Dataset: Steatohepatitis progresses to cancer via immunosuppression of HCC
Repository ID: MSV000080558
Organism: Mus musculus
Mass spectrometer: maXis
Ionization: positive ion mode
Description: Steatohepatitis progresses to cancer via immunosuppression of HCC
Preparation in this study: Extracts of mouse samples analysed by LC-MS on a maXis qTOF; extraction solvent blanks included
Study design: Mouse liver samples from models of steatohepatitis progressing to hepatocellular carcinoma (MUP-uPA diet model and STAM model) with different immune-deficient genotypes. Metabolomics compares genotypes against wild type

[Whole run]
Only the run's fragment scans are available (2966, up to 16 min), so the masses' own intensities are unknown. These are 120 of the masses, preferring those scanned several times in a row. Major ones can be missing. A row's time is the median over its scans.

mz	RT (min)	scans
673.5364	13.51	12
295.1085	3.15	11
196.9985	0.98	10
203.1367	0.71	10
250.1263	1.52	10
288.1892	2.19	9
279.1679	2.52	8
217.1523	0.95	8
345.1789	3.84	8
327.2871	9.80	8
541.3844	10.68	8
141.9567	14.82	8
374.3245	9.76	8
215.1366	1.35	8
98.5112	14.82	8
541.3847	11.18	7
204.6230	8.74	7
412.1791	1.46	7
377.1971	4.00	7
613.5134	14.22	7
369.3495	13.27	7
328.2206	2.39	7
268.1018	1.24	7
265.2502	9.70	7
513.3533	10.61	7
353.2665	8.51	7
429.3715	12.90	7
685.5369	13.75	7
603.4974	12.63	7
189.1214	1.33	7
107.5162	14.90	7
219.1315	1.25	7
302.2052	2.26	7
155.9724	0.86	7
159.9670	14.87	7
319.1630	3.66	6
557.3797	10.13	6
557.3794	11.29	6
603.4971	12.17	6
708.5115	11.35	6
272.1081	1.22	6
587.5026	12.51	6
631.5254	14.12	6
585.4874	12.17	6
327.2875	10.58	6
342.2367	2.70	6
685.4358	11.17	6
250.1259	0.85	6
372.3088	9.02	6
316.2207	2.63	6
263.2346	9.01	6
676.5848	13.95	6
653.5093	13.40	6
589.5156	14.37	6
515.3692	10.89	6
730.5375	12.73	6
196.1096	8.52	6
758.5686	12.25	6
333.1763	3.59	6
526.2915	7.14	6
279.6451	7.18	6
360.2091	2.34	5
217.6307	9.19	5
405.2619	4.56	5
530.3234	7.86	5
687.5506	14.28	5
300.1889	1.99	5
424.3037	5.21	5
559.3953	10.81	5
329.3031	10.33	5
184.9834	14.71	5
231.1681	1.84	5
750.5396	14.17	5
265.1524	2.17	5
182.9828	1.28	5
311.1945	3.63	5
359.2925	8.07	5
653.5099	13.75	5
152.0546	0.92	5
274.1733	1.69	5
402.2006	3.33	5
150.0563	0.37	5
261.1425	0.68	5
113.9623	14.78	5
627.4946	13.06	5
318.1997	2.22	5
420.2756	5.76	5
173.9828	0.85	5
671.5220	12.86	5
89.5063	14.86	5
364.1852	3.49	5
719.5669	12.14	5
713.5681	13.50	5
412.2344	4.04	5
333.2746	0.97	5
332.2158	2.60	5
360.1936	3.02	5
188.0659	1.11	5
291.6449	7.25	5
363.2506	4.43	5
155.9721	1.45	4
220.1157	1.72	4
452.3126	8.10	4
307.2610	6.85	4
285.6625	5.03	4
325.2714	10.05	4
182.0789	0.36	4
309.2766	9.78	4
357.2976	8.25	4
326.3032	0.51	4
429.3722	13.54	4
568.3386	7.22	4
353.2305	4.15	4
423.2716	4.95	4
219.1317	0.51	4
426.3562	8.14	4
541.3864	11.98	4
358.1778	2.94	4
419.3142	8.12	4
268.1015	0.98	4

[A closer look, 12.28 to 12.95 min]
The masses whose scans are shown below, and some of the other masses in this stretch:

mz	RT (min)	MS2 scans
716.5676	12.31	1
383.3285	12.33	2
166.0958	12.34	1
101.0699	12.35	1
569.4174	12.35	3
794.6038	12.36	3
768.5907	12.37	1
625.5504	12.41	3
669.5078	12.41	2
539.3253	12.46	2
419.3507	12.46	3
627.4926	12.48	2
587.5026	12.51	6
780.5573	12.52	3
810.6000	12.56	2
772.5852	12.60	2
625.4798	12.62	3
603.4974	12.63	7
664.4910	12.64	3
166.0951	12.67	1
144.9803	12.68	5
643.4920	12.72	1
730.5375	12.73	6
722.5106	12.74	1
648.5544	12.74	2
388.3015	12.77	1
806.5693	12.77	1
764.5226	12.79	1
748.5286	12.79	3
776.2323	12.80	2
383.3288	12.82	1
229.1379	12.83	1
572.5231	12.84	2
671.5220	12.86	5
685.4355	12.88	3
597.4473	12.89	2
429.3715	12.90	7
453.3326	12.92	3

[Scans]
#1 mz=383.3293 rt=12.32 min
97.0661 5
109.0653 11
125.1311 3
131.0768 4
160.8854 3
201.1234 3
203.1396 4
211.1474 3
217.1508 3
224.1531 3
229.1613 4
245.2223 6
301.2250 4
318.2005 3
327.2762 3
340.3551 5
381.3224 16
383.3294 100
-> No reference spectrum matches. Formula: undetermined. Small ions: 125.1311 C9H17+.

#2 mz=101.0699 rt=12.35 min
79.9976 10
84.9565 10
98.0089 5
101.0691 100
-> Tentative composition C4H9N2O+. This scan alone may not settle the call.

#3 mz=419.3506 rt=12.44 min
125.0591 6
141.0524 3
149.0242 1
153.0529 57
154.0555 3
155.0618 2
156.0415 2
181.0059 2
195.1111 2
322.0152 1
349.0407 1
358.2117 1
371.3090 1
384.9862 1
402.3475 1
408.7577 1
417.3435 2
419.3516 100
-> C27H47O3+; most likely C27H46O3 as [M+H]+. No structure assigned. This scan alone may not settle the call.
Fragment ions:
419.3516: C27H47O3+ precursor
153.0529: C8H9O3+
141.0524: C7H9O3+
125.0591: C7H9O2+

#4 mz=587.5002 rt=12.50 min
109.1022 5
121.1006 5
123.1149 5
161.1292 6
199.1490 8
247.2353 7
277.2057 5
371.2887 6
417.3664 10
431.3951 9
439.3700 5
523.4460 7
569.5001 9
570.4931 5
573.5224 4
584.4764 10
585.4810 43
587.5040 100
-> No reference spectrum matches. Formula: undetermined. Small ions: 121.1006 C9H13+.

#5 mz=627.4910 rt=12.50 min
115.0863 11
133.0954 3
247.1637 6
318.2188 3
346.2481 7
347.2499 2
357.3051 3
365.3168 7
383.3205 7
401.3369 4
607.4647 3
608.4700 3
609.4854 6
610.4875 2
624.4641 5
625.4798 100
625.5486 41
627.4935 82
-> Tentative composition C38H68NaO5+. This ion alone may not settle the call.

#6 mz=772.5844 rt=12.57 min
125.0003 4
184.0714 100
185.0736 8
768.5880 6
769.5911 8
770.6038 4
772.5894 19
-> Composition C43H83NO8P+; not identified further.
Fragment ions:
184.0714: C5H15NO4P+

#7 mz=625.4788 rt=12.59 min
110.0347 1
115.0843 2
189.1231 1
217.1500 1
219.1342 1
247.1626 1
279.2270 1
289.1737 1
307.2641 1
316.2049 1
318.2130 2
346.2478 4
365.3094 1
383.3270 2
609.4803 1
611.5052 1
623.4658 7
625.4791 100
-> Tentative composition C40H65O5+. This scan alone may not settle the call.

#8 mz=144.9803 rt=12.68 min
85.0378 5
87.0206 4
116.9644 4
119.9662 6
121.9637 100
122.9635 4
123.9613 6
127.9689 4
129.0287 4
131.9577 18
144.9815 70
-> Likely inorganic or metal-containing ion.

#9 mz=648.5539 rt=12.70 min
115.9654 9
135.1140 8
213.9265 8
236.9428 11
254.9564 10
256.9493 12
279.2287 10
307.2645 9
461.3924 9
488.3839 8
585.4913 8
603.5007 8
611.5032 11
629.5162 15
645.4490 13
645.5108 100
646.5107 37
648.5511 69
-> Tentative composition C40H74NO5+. Some main peaks are unassigned, so the spectrum may be mixed.

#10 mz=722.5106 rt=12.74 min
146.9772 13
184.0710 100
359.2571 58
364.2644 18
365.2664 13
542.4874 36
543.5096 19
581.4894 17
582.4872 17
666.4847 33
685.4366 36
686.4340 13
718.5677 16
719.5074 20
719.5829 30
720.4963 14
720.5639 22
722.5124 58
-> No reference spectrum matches. Formula: undetermined. Losses from the precursor: C2H8NO4P to 581.4894.

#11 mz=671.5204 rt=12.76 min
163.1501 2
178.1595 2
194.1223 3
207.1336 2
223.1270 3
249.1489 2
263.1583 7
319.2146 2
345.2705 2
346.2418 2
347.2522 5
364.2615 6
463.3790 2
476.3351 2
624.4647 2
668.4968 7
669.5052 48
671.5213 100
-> Tentative composition C42H71O6+. This scan alone may not settle the call.

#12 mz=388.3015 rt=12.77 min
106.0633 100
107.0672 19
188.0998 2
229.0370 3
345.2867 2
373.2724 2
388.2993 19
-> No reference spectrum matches. Ranked ion formulas (unconfirmed): C21H42NO5+ 0.12.

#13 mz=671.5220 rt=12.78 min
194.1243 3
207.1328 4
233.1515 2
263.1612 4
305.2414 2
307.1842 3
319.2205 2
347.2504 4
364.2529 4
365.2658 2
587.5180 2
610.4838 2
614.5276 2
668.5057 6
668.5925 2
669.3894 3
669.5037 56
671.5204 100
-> Tentative composition C42H71O6+. This scan alone may not settle the call.

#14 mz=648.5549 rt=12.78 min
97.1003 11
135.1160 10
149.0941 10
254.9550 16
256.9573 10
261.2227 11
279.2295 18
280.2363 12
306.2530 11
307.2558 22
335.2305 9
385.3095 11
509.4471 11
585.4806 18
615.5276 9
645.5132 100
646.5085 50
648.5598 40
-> Tentative composition C40H74NO5+. Some main peaks are unassigned, so the spectrum may be mixed.

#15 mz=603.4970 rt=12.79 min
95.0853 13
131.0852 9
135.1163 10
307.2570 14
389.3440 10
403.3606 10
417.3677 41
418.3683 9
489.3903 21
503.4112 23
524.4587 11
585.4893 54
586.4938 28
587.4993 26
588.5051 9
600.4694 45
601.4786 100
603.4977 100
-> Tentative composition C38H67O5+.

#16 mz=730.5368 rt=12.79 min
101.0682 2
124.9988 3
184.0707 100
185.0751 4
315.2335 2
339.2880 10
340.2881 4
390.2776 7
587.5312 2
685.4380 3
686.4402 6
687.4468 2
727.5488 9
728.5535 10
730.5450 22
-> phosphatidylcholine; PC 32:2; C40H76NO8P; [M+H]+. Only the total of carbons and double bonds is known.
Fragment ions:
390.2776: C27H36NO+
339.2880: C21H39O3+
184.0707: C5H15NO4P+

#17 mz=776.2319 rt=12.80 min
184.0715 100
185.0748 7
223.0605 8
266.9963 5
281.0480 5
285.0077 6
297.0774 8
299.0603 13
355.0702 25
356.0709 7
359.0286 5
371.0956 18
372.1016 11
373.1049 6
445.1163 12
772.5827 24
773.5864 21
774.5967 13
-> Likely siloxane background ion. This scan alone may not settle the call.

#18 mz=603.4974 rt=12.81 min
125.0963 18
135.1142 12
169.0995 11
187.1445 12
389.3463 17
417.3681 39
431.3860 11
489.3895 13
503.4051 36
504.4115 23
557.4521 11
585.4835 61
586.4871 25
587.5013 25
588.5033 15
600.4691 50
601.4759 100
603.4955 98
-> Tentative composition C38H67O5+.
Candidates for C38H66O5 [M+H]+, with the chance of each:
1-(3-hexadecanoyl-2,4,6-trihydroxyphenyl)hexadecan-1-one, CCCCCCCCCCCCCCCC(=O)c1c(O)cc(O)c(C(=O)CCCCCCCCCCCCCCC)c1O: 0.14
none of these: 0.86
Fragment ions:
603.4955: C38H67O5+ precursor
585.4835: C38H65O4+ (H2O lost)
557.4521: C36H61O4+ (C2H6O lost)
503.4051: C32H55O4+
489.3895: C31H53O4+
431.3860: C29H51O2+
417.3681: C28H49O2+
169.0995: C13H13+
135.1142: C10H15+

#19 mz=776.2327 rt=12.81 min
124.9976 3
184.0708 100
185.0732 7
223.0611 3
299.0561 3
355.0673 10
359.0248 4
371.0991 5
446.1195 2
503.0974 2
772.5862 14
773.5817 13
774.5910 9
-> Likely siloxane background ion. This scan alone may not settle the call.

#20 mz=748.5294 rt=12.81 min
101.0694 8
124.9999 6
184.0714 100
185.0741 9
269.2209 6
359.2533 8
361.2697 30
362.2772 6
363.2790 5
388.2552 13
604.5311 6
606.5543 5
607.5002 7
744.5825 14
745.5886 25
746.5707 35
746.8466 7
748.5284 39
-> C43H75NO7P+; most likely C43H74NO7P as [M+H]+. No structure assigned. Class: Glycerophospholipids.
Fragment ions:
748.5284: C43H75NO7P+ precursor
606.5543: C42H72NO+
388.2552: C20H39NO4P+
362.2772: C19H41NO3P+
361.2697: C23H37O3+
359.2533: C23H35O3+
184.0714: C5H15NO4P+
124.9999: C2H6O4P+

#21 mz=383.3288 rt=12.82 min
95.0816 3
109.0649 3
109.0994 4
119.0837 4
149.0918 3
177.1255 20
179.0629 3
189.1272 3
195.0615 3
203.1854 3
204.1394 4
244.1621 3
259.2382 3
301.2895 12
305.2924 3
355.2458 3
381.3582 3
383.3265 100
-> Tentative composition C27H43O+.

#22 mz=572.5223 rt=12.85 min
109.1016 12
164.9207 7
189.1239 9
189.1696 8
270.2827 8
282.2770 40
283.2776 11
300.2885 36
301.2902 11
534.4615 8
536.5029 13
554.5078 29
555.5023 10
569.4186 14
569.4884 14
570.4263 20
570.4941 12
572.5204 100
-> Probably Cer 34:0;O4, C34H69NO5, as [M+H]+.

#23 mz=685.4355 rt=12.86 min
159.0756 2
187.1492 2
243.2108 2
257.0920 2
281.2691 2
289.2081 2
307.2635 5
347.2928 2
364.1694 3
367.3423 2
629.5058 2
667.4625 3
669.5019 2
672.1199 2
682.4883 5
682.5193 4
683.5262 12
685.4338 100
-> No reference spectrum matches. Formula: undetermined.

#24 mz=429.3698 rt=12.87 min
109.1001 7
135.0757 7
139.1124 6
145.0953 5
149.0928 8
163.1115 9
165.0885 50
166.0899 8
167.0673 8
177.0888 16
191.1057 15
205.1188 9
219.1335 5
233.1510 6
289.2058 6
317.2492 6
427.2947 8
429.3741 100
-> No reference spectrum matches. Ranked ion formulas (unconfirmed): C29H49O2+ 0.62. Assuming C29H49O2+: fragments: 233.1510 C15H21O2+, 205.1188 C13H17O2+, 191.1057 C12H15O2+, 177.0888 C11H13O2+, 165.0885 C10H13O2+, 163.1115 C11H15O+, 109.1001 C8H13+.

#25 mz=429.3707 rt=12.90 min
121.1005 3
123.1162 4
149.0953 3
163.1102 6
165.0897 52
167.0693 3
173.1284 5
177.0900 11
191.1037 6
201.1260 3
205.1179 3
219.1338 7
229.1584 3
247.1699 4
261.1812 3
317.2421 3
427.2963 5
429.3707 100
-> C29H49O2+; most likely C29H48O2 as [M+H]+. No structure assigned. Class: Prenol lipids.
Fragment ions:
429.3707: C29H49O2+ precursor
317.2421: C21H33O2+
261.1812: C17H25O2+
229.1584: C16H21O+
201.1260: C14H17O+
191.1037: C12H15O2+
177.0900: C11H13O2+
165.0897: C10H13O2+
163.1102: C11H15O+
149.0953: C10H13O+
123.1162: C9H15+
121.1005: C9H13+

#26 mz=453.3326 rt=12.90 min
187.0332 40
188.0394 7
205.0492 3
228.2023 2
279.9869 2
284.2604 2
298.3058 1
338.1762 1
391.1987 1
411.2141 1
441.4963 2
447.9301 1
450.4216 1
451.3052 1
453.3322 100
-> Tentative composition C30H45O3+. This scan alone may not settle the call.

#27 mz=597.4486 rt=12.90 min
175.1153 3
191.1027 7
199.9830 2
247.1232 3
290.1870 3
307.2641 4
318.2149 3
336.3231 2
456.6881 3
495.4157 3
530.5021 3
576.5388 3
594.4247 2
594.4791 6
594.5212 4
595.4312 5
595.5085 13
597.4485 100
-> Tentative composition C38H61O5+.

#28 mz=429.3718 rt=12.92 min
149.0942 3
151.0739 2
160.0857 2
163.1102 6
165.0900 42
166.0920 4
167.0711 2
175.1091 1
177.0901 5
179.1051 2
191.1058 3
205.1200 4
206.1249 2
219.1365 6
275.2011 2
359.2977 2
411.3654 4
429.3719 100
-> Tentative composition C29H49O2+.
Fragment ions:
429.3719: C29H49O2+ precursor
219.1365: C14H19O2+
205.1200: C13H17O2+
191.1058: C12H15O2+
179.1051: C11H15O2+
177.0901: C11H13O2+
165.0900: C10H13O2+
163.1102: C11H15O+
151.0739: C9H11O2+
149.0942: C10H13O+

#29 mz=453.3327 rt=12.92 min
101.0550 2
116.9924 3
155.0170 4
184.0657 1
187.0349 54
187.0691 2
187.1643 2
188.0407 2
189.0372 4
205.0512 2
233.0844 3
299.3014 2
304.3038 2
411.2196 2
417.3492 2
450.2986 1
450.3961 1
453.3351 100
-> Tentative composition C30H45O3+. This scan alone may not settle the call.

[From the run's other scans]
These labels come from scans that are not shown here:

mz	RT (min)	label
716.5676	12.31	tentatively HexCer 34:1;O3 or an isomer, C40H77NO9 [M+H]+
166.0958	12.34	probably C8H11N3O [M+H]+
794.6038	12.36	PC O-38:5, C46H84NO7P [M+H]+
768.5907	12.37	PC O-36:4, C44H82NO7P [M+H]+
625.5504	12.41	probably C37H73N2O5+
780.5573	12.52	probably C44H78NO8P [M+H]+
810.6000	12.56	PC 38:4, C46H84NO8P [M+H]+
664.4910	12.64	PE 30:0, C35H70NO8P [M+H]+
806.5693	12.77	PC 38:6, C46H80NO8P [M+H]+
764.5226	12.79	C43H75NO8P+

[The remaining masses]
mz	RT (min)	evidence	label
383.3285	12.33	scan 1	unlabelled
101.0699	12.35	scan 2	tentatively C4H9N2O+
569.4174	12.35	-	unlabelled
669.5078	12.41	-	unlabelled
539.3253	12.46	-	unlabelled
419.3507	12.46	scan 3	probably C27H46O3 [M+H]+
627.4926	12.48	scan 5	tentatively C38H68NaO5+
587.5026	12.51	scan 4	unlabelled
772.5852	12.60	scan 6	C43H83NO8P+
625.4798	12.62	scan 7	tentatively C40H65O5+
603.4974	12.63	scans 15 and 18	tentatively C38H67O5+
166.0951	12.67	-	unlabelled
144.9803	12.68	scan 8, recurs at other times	probably an inorganic or metal-containing ion (perhaps background, or a peak's tail)
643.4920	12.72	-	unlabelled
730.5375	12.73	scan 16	PC 32:2, C40H76NO8P [M+H]+
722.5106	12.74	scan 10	unlabelled
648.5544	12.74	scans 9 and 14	tentatively C40H74NO5+ (the spectrum may be mixed)
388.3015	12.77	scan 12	unlabelled
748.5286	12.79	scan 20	probably C43H74NO7P [M+H]+
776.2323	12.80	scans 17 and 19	probably a siloxane background ion
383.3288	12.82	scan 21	tentatively C27H43O+
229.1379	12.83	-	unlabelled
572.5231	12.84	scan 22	likely Cer 34:0;O4, C34H69NO5 [M+H]+
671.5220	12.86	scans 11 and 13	tentatively C42H71O6+
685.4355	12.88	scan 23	unlabelled
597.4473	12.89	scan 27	tentatively C38H61O5+
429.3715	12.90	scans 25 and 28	probably C29H48O2 [M+H]+
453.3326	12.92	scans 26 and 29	tentatively C30H45O3+